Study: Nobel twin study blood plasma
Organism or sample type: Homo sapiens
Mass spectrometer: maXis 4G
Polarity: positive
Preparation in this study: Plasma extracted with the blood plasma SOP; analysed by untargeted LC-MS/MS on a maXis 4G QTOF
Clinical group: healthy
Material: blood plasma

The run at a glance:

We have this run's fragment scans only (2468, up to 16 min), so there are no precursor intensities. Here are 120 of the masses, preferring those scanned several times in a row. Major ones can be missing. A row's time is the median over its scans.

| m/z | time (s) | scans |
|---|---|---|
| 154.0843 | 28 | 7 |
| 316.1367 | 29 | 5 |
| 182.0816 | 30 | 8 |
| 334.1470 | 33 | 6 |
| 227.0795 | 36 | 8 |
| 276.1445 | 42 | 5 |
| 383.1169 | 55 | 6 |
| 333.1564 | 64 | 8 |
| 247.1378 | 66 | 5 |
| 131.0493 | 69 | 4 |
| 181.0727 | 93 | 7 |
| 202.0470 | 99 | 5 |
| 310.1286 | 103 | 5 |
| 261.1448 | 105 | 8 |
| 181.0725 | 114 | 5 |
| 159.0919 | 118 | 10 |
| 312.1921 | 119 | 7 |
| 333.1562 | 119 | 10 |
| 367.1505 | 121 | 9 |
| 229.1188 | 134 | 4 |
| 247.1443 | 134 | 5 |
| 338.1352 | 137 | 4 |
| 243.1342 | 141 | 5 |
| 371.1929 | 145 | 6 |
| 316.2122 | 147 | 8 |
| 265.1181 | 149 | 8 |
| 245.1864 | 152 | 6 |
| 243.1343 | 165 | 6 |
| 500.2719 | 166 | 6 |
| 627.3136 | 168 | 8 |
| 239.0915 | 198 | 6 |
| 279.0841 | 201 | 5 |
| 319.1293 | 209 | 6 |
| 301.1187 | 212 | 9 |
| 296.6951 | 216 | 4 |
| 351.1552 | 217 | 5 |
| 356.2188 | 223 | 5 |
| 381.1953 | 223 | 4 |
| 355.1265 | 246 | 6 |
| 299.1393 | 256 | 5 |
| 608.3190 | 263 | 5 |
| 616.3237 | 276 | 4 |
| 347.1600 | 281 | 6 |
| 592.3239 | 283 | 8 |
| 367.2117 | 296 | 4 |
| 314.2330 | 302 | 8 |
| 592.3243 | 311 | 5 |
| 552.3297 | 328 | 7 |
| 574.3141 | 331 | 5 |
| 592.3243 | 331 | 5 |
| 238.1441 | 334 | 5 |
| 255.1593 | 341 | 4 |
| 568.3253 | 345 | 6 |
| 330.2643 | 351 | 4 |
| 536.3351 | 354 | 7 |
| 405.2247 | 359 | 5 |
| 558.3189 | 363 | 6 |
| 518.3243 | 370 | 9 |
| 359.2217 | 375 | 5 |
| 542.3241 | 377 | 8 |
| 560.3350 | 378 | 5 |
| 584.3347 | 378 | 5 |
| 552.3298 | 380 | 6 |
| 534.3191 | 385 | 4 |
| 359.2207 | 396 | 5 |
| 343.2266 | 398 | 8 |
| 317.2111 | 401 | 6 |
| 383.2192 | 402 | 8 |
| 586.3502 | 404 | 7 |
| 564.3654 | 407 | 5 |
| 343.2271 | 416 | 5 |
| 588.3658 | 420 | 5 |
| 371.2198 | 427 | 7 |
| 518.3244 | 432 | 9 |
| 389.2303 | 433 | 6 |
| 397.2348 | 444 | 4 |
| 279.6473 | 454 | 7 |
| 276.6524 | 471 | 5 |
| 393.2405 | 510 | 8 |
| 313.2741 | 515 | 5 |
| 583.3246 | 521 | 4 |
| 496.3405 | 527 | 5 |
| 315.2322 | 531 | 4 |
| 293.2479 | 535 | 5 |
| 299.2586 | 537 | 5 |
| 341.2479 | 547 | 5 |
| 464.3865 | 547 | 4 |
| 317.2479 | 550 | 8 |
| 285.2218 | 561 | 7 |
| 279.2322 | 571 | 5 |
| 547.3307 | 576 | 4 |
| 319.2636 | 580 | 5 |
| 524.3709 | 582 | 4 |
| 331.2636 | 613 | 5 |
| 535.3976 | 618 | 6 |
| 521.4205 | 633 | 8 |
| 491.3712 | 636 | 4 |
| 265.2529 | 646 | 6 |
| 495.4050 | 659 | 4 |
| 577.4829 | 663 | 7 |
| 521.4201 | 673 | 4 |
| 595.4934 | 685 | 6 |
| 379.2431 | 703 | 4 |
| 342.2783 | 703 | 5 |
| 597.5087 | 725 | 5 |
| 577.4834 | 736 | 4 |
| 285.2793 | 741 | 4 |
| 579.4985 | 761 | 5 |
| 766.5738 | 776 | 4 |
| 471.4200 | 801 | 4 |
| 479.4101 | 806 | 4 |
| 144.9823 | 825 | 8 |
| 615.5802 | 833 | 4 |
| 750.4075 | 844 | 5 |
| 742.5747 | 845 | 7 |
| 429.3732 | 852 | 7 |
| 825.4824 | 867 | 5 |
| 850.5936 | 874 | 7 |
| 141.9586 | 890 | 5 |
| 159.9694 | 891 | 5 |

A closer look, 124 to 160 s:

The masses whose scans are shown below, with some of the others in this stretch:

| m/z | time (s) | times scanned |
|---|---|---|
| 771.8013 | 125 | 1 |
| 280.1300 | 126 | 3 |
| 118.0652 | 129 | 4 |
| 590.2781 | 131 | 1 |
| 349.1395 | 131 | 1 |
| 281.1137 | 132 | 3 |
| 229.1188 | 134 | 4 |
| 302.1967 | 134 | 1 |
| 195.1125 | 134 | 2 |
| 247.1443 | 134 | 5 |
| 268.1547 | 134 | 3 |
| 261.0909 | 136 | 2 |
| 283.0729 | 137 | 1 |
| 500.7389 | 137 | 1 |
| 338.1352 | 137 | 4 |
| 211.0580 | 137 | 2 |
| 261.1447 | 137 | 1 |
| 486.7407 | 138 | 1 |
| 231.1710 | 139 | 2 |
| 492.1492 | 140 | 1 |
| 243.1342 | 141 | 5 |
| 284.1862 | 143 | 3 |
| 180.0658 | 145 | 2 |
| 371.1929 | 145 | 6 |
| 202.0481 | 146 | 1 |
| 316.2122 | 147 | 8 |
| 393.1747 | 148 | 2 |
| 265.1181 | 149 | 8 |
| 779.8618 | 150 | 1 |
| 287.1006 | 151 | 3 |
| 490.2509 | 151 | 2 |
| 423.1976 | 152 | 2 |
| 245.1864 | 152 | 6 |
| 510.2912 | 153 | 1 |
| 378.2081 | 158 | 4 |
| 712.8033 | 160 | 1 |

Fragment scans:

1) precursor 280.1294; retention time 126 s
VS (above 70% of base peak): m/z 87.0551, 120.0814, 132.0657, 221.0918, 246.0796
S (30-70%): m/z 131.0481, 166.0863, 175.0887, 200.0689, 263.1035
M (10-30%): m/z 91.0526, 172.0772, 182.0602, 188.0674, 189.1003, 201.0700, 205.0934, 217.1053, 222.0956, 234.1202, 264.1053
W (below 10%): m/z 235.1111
Likely asparaginyl-phenylalanine, NC(=O)CC(N)C(=O)NC(Cc1ccccc1)C(=O)O or a close isomer (C13H17N3O4, [M+H]+).
Annotated peaks:
- 263.1035 C13H15N2O4+ (NH3 lost)
- 221.0918 C11H13N2O3+ (C2H5NO lost)
- 188.0674 C6H10N3O4+ (C7H8 lost)
- 182.0602 C12H8NO+
- 166.0863 C9H12NO2+ (C4H6N2O2 lost)
- 132.0657 C5H10NO3+ (C8H8N2O lost)
- 131.0481 C7H5N3+•
- 120.0814 C8H10N+ (C5H8N2O4 lost)
- 87.0551 C3H7N2O+ (C10H11NO3 lost)

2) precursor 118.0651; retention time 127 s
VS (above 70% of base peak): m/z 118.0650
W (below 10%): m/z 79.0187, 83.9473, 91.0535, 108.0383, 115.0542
Ion formula C8H8N+; adduct and structure open.
Annotated peaks:
- 118.0650 precursor
- 91.0535 C7H7+ (HCN lost)

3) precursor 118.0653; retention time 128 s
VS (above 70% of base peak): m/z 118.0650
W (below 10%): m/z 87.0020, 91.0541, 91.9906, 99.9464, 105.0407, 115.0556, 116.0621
Ion formula C8H8N+; adduct and structure open.
Annotated peaks:
- 91.0541 C7H7+ (HCN lost)

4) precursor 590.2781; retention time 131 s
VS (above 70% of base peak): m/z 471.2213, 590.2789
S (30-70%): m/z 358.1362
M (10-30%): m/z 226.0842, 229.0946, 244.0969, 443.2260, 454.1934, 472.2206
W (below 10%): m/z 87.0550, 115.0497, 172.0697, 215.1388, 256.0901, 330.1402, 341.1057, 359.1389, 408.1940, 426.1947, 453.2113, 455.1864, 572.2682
Fragments with one fitting formula: 115.0497 C4H7N2O2+, 87.0550 C3H7N2O+. No confident formula. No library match.

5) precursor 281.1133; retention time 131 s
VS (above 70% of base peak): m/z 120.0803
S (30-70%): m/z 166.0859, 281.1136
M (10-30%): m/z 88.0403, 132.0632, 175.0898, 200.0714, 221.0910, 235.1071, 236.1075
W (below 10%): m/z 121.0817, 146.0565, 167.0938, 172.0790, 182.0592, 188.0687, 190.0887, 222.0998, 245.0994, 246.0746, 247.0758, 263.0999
Ion C13H17N2O5+, likely [M+H]+ of C13H16N2O5; structure open. This scan alone may not settle the call.
Annotated peaks:
- 281.1136 precursor
- 235.1071 C12H15N2O3+ (CH2O2 lost)
- 200.0714 C12H10NO2+
- 182.0592 C12H8NO+
- 166.0859 C9H12NO2+ (C4H5NO3 lost)
- 120.0803 C8H10N+ (C5H7NO5 lost)
- 88.0403 C3H6NO2+ (C10H11NO3 lost)
Chance of each structure for C13H16N2O5 [M+H]+:
- 5-amino-5-oxo-2-[(2-phenoxyacetyl)amino]pentanoic acid, NC(=O)CCC(NC(=O)COc1ccccc1)C(=O)O (in silico): 0.18
- none of these: 0.82

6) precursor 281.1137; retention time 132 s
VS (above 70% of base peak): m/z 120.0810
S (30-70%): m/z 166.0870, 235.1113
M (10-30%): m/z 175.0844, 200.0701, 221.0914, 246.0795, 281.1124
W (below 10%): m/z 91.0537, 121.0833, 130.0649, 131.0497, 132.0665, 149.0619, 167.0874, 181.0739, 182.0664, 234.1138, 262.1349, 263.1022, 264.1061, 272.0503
Asp-Phe, NC(CC(=O)O)C(=O)NC(Cc1ccccc1)C(=O)O or a close isomer (C13H16N2O5, [M+H]+).
Annotated peaks:
- 281.1124 precursor
- 263.1022 C13H15N2O4+ (H2O lost)
- 221.0914 C11H13N2O3+ (C2H4O2 lost)
- 200.0701 C12H10NO2+
- 166.0870 C9H12NO2+ (C4H5NO3 lost)
- 132.0665 C5H10NO3+ (C8H7NO2 lost)
- 131.0497 C9H7O+ (C4H10N2O4 lost)
- 130.0649 C9H8N+ (C4H9NO5 lost)
- 120.0810 C8H10N+ (C5H7NO5 lost)
- 91.0537 C7H7+ (C6H10N2O5 lost)

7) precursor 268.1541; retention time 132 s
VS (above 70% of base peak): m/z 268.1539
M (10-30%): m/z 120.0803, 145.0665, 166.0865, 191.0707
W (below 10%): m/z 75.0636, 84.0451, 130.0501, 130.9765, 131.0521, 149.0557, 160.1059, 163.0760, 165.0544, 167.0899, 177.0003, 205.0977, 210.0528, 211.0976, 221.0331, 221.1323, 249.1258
Best ion formula, uncertain: C14H22NO4+.
Annotated peaks:
- 268.1539 precursor
- 211.0976 C11H15O4+ (C3H7N lost)
- 191.0707 C11H11O3+
- 166.0865 C9H12NO2+ (C5H10O2 lost)
- 165.0544 C9H9O3+ (C5H13NO lost)
- 163.0760 C10H11O2+ (C4H11NO2 lost)
- 130.0501 C5H8NO3+ (C9H14O lost)
- 120.0803 C8H10N+ (C6H12O4 lost)
- 84.0451 C4H6NO+ (C10H16O3 lost)
Chance of each structure for C14H21NO4 [M+H]+:
- 3,5-diethoxycarbonyl-1,4-dihydrocollidine, CCOC(=O)C1=C(C)NC(C)=C(C(=O)OCC)C1C: 0.46
- none of these: 0.54

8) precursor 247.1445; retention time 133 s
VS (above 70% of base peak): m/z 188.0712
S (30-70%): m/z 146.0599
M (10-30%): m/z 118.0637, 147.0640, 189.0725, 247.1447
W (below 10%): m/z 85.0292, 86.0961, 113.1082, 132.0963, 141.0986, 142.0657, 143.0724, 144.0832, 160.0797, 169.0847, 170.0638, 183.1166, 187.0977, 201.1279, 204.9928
Ion formula C14H19N2O2+; adduct and structure open. Class: Carboxylic acids and derivatives.
Annotated peaks:
- 247.1447 precursor
- 188.0712 C11H10NO2+ (C3H9N lost)
- 146.0599 C9H8NO+ (C5H11NO lost)
- 142.0657 C10H8N+ (C4H11NO2 lost)
- 85.0292 C4H5O2+ (C10H14N2 lost)

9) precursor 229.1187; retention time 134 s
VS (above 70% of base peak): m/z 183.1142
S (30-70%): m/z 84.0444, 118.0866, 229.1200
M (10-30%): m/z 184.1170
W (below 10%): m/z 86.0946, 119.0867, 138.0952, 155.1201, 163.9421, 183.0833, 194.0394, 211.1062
Mass differences fit CH2O2 to 183.1142. Fragments with one fitting formula: 118.0866 C5H12NO2+, 84.0444 C4H6NO+. Commonly read as 84.0444 (glutamate or glutamine fragment), though other structures fit. No confident formula. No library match.

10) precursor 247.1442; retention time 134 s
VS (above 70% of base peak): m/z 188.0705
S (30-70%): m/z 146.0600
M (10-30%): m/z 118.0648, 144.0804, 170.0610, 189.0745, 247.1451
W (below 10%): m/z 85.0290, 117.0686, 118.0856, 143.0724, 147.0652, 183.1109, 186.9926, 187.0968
Ion formula C14H19N2O2+; adduct and structure open. Class: Carboxylic acids and derivatives.
Annotated peaks:
- 247.1451 precursor
- 188.0705 C11H10NO2+ (C3H9N lost)
- 170.0610 C11H8NO+
- 146.0600 C9H8NO+ (C5H11NO lost)
- 144.0804 C10H10N+ (C4H9NO2 lost)
- 118.0648 C8H8N+ (C6H11NO2 lost)
- 85.0290 C4H5O2+ (C10H14N2 lost)

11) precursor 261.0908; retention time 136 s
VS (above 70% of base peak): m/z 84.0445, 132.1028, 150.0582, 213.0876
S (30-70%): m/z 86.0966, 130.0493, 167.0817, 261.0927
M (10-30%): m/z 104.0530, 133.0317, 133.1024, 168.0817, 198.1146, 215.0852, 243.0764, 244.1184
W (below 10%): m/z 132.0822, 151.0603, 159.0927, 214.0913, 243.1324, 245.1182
Likely PyroGlu-Met, CSCCC(NC(=O)C1CCC(=O)N1)C(=O)O or a close isomer (C10H16N2O4S, [M+H]+).
Annotated peaks:
- 261.0927 precursor
- 215.0852 C9H15N2O2S+ (CH2O2 lost)
- 213.0876 C9H13N2O4+ (CH4S lost)
- 167.0817 C8H11N2O2+ (C2H6O2S lost)
- 159.0927 C10H11N2+
- 150.0582 C5H12NO2S+ (C5H5NO2 lost)
- 133.0317 C5H9O2S+ (C5H8N2O2 lost)
- 132.1028 C6H14NO2+ (C4H3NO2S lost)
- 130.0493 C5H8NO3+ (C5H9NOS lost)
- 104.0530 C4H10NS+ (C6H7NO4 lost)
- 86.0966 C5H12N+ (C5H5NO4S lost)
- 84.0445 C4H6NO+ (C6H11NO3S lost)

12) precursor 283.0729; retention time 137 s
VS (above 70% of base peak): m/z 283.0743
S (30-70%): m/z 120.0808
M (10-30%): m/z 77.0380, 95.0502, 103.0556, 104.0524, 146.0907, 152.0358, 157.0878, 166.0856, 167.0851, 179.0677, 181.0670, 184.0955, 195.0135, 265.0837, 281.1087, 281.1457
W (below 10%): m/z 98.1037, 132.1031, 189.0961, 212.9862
Elutes with scan 11, and the two masses fit one molecule, C10H16N2O4S, as [M+H]+ there and [M+Na]+ here. Without that clue: Fragments with one fitting formula: 120.0808 C8H10N+. Commonly read as 120.0808 (phenylalanine immonium), though other structures fit. No confident formula. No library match.

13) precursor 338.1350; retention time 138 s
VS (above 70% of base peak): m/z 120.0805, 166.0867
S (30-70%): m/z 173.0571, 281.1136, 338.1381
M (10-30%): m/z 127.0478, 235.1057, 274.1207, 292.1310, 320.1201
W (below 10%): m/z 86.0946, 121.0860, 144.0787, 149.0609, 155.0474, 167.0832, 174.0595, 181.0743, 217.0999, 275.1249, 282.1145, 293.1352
Fragments with one fitting formula: 166.0867 C9H12NO2+, 120.0805 C8H10N+. Commonly read as 120.0805 (phenylalanine immonium), though other structures fit. No confident formula. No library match.

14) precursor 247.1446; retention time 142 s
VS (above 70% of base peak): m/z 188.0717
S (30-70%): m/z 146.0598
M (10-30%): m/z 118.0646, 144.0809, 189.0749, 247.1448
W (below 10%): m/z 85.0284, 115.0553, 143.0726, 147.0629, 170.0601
Ion formula C14H19N2O2+; adduct and structure open.
Annotated peaks:
- 247.1448 precursor
- 188.0717 C11H10NO2+ (C3H9N lost)
- 170.0601 C11H8NO+
- 146.0598 C9H8NO+ (C5H11NO lost)
- 144.0809 C10H10N+ (C4H9NO2 lost)
- 118.0646 C8H8N+ (C6H11NO2 lost)

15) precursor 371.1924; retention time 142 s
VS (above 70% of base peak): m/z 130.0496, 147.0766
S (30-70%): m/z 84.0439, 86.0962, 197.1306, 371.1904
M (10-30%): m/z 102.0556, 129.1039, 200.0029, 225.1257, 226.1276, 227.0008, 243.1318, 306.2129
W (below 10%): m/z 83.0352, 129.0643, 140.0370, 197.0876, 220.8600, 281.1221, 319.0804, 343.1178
Best ion formula, uncertain: C16H27N4O6+.
Annotated peaks:
- 225.1257 C14H15N3+•
- 197.0876 C4H13N4O5+ (C12H14O lost)
- 147.0766 C5H11N2O3+
- 130.0496 C5H8NO3+
- 102.0556 C4H8NO2+
- 86.0962 C5H12N+
- 84.0439 C4H6NO+

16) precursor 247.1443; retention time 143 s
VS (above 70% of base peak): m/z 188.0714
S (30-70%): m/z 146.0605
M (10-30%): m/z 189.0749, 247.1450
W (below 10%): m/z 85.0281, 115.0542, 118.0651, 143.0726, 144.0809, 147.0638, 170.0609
Ion formula C14H19N2O2+; adduct and structure open. Class: Carboxylic acids and derivatives.
Annotated peaks:
- 247.1450 precursor
- 188.0714 C11H10NO2+ (C3H9N lost)
- 146.0605 C9H8NO+ (C5H11NO lost)
- 144.0809 C10H10N+ (C4H9NO2 lost)
- 118.0651 C8H8N+ (C6H11NO2 lost)

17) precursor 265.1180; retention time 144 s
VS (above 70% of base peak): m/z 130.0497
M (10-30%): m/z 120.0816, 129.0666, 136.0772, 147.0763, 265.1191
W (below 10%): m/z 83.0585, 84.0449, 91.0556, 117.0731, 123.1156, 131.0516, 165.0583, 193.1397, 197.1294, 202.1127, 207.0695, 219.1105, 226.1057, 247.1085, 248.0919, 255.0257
Best structure, with high confidence: Phenylacetylglutamine, NC(=O)CCC(NC(=O)Cc1ccccc1)C(=O)O (C13H16N2O4, [M+H]+).
Annotated peaks:
- 265.1191 precursor
- 248.0919 C13H14NO4+ (NH3 lost)
- 247.1085 C13H15N2O3+ (H2O lost)
- 147.0763 C5H11N2O3+ from *NC(CCC(N)=O)C(=O)O
- 130.0497 C5H8NO3+ from *C(CCC(N)=O)C(=O)O
- 129.0666 C5H9N2O2+ (C8H8O2 lost)
- 120.0816 C8H10N+ (C5H7NO4 lost)
- 84.0449 C4H6NO+ (C9H11NO3 lost)
Chance of each structure for C13H16N2O4 [M+H]+:
- Phenylacetylglutamine, NC(=O)CCC(NC(=O)Cc1ccccc1)C(=O)O: 0.91
- none of these: 0.09

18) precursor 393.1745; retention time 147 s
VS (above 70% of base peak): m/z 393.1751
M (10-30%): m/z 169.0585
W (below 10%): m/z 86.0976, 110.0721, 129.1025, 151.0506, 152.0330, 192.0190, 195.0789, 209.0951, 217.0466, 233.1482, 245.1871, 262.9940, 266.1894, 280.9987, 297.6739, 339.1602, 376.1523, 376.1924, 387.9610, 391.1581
Ion C16H26N4NaO6+, likely [M+Na]+ of C16H26N4O6; structure open. Class: Carboxylic acids and derivatives. This ion alone may not settle the call.
Annotated peaks:
- 393.1751 precursor
- 209.0951 C13H11N3+•
- 195.0789 C12H12NaO+ (C4H14N4O5 lost)
- 169.0585 C5H10N2NaO3+
- 152.0330 C5H4N4O2+•
- 151.0506 C7H7N2O2+
- 129.1025 C6H13N2O+
- 110.0721 C5H8N3+

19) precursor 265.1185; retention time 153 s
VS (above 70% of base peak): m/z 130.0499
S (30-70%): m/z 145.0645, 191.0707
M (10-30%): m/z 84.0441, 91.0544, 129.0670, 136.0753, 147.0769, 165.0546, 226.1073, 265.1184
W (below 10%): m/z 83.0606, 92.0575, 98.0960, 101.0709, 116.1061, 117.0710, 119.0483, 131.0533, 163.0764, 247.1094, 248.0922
Ion formula C13H17N2O4+; adduct and structure open. Class: Carboxylic acids and derivatives.
Annotated peaks:
- 265.1184 precursor
- 248.0922 C13H14NO4+ (NH3 lost)
- 226.1073 C11H16NO4+ (C2HN lost)
- 191.0707 C11H11O3+ (C2H6N2O lost)
- 165.0546 C9H9O3+ (C4H8N2O lost)
- 147.0769 C5H11N2O3+ (C8H6O lost)
- 145.0645 C10H9O+ (C3H8N2O3 lost)
- 136.0753 C8H10NO+ (C5H7NO3 lost)
- 130.0499 C5H8NO3+ (C8H9NO lost)
- 98.0960 C6H12N+ (C7H5NO4 lost)
- 91.0544 C7H7+ (C6H10N2O4 lost)
- 84.0441 C4H6NO+ (C9H11NO3 lost)
- 83.0606 C4H7N2+ (C9H10O4 lost)

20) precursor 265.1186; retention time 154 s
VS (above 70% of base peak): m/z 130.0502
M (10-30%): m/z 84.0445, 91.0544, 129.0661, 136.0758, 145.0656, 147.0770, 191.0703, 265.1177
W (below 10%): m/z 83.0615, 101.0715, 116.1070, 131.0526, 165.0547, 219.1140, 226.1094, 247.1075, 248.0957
[M+H]+, C13H16N2O4, N=C(O)CCC(N=C(O)Cc1ccccc1)C(=O)O, Phenylacetylglutamine [level 2].
Annotated peaks:
- 265.1177 precursor
- 247.1075 C13H15N2O3+ (H2O lost)
- 147.0770 C5H11N2O3+ (C8H6O lost)
- 136.0758 C8H10NO+ from *N=C(O)Cc1ccccc1
- 130.0502 C5H8NO3+ from *C(CCC(=N)O)C(=O)O
- 129.0661 C5H9N2O2+ (C8H8O2 lost)
- 101.0715 C4H9N2O+ (C9H8O3 lost)
- 91.0544 C7H7+ benzyl/tropylium
- 84.0445 C4H6NO+ (C9H11NO3 lost)

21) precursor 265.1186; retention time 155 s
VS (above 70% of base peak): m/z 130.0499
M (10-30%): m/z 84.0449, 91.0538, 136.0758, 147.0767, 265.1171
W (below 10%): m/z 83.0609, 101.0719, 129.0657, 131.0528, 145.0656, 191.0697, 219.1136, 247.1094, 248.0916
[M+H]+, C13H16N2O4, N=C(O)CCC(N=C(O)Cc1ccccc1)C(=O)O, Phenylacetylglutamine [level 2].
Annotated peaks:
- 265.1171 precursor
- 248.0916 C13H14NO4+ (NH3 lost)
- 219.1136 C12H15N2O2+ (CH2O2 lost)
- 147.0767 C5H11N2O3+ (C8H6O lost)
- 136.0758 C8H10NO+ from *N=C(O)Cc1ccccc1
- 130.0499 C5H8NO3+ from *C(CCC(=N)O)C(=O)O
- 129.0657 C5H9N2O2+ (C8H8O2 lost)
- 101.0719 C4H9N2O+ (C9H8O3 lost)
- 91.0538 C7H7+ benzyl/tropylium
- 84.0449 C4H6NO+ (C9H11NO3 lost)
- 83.0609 C4H7N2+ (C9H10O4 lost)

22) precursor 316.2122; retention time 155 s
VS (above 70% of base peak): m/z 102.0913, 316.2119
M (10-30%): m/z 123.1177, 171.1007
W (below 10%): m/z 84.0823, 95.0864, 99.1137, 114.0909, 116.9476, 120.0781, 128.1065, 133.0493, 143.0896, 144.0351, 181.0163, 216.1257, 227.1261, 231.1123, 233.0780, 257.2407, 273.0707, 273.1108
Ion C16H30NO5+, likely [M+H]+ of C16H29NO5; structure open.
Annotated peaks:
- 316.2119 precursor
- 171.1007 C9H15O3+ (C7H15NO2 lost)
- 128.1065 C7H14NO+ (C9H16O4 lost)
- 123.1177 C9H15+ (C7H15NO5 lost)
- 114.0909 C6H12NO+
- 102.0913 C5H12NO+
- 95.0864 C7H11+
Chance of each structure for C16H29NO5 [M+H]+:
- COC(=O)CCC(=O)OCCN1C(C)(C)CC(O)CC1(C)C: 0.39
- C=C(CC(=O)OC)OOCCN1C(C)(C)CC(O)CC1(C)C: 0.04
- none of these: 0.57

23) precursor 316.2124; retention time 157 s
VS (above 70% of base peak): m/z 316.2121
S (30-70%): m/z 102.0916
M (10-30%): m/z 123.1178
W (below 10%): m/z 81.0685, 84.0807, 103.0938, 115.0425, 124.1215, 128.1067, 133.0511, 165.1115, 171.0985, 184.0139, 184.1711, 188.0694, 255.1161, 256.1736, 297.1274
Best ion formula, uncertain: C16H30NO5+. This scan alone may not settle the call.
Annotated peaks:
- 316.2121 precursor
- 128.1067 C7H14NO+ (C9H16O4 lost)
- 123.1178 C9H15+ (C7H15NO5 lost)
- 102.0916 C5H12NO+
- 84.0807 C5H10N+
Chance of each structure for C16H29NO5 [M+H]+:
- COC(=O)CCC(=O)OCCN1C(C)(C)CC(O)CC1(C)C: 0.28
- COC(=O)CCC(=O)OCCN1C(C)(C)CCC(O)C1(C)C: 0.04
- none of these: 0.68

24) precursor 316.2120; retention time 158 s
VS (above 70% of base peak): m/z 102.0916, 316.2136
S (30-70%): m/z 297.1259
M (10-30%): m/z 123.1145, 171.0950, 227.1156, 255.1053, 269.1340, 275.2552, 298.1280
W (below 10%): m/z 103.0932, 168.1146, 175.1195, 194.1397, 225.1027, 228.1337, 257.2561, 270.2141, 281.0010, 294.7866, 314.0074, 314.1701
Best ion formula, uncertain: C16H30NO5+.

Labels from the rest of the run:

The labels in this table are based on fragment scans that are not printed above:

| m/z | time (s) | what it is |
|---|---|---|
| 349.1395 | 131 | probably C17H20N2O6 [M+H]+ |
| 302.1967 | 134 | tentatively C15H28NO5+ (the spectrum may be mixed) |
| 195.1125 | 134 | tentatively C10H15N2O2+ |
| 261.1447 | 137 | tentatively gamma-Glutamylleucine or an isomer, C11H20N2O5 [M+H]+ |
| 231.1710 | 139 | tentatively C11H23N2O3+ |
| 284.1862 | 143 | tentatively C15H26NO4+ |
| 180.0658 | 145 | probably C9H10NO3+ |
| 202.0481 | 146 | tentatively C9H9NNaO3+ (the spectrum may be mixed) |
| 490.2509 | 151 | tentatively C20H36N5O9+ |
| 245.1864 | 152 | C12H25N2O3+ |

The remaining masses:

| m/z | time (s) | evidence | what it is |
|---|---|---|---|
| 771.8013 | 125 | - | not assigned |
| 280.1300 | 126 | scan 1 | likely asparaginyl-phenylalanine or an isomer, C13H17N3O4 [M+H]+ |
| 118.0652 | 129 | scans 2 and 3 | C8H8N+ |
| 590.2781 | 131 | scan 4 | not assigned |
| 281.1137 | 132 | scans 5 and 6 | Asp-Phe or an isomer, C13H16N2O5 [M+H]+ |
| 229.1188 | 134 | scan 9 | not assigned |
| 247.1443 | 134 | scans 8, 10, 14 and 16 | C14H19N2O2+ |
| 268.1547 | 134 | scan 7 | tentatively C14H22NO4+ |
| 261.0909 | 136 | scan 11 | likely PyroGlu-Met or an isomer, C10H16N2O4S [M+H]+ |
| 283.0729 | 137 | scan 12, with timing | probably [M+Na]+ of the molecule that gives 261.0909 (likely PyroGlu-Met or an isomer) |
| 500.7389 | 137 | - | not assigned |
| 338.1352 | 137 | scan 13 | not assigned |
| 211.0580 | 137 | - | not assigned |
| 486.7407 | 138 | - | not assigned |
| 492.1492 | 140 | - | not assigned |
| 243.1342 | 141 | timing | probably [M+H-H2O]+ of the molecule that gives 261.1447 (tentatively gamma-Glutamylleucine or an isomer) |
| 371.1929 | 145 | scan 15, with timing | probably [M+H]+ of the molecule that gives 393.1747 (C16H26N4O6) |
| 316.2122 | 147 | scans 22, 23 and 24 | probably C16H29NO5 [M+H]+ |
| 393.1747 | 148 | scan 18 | probably C16H26N4O6 [M+Na]+ |
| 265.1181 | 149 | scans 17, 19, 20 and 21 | Phenylacetylglutamine, C13H16N2O4 [M+H]+ |
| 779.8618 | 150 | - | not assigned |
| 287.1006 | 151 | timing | probably [M+Na]+ of the molecule that gives 265.1181 (Phenylacetylglutamine) |
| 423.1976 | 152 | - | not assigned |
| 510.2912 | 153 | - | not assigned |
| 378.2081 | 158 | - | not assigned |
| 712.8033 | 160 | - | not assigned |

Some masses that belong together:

- At 136 s, 2 masses probably come from one molecule, likely PyroGlu-Met or an isomer (C10H16N2O4S): 261.0909 [M+H]+ and 283.0729 [M+Na]+.
- At 137 s, 2 masses probably come from one molecule, tentatively gamma-Glutamylleucine or an isomer (C11H20N2O5): 261.1447 [M+H]+ and 243.1342 [M+H-H2O]+.
- At 148 s, 2 masses probably come from one molecule, C16H26N4O6: 393.1747 [M+Na]+ and 371.1929 [M+H]+.
- At 149 s, 2 masses probably come from one molecule, Phenylacetylglutamine (C13H16N2O4): 265.1181 [M+H]+ and 287.1006 [M+Na]+.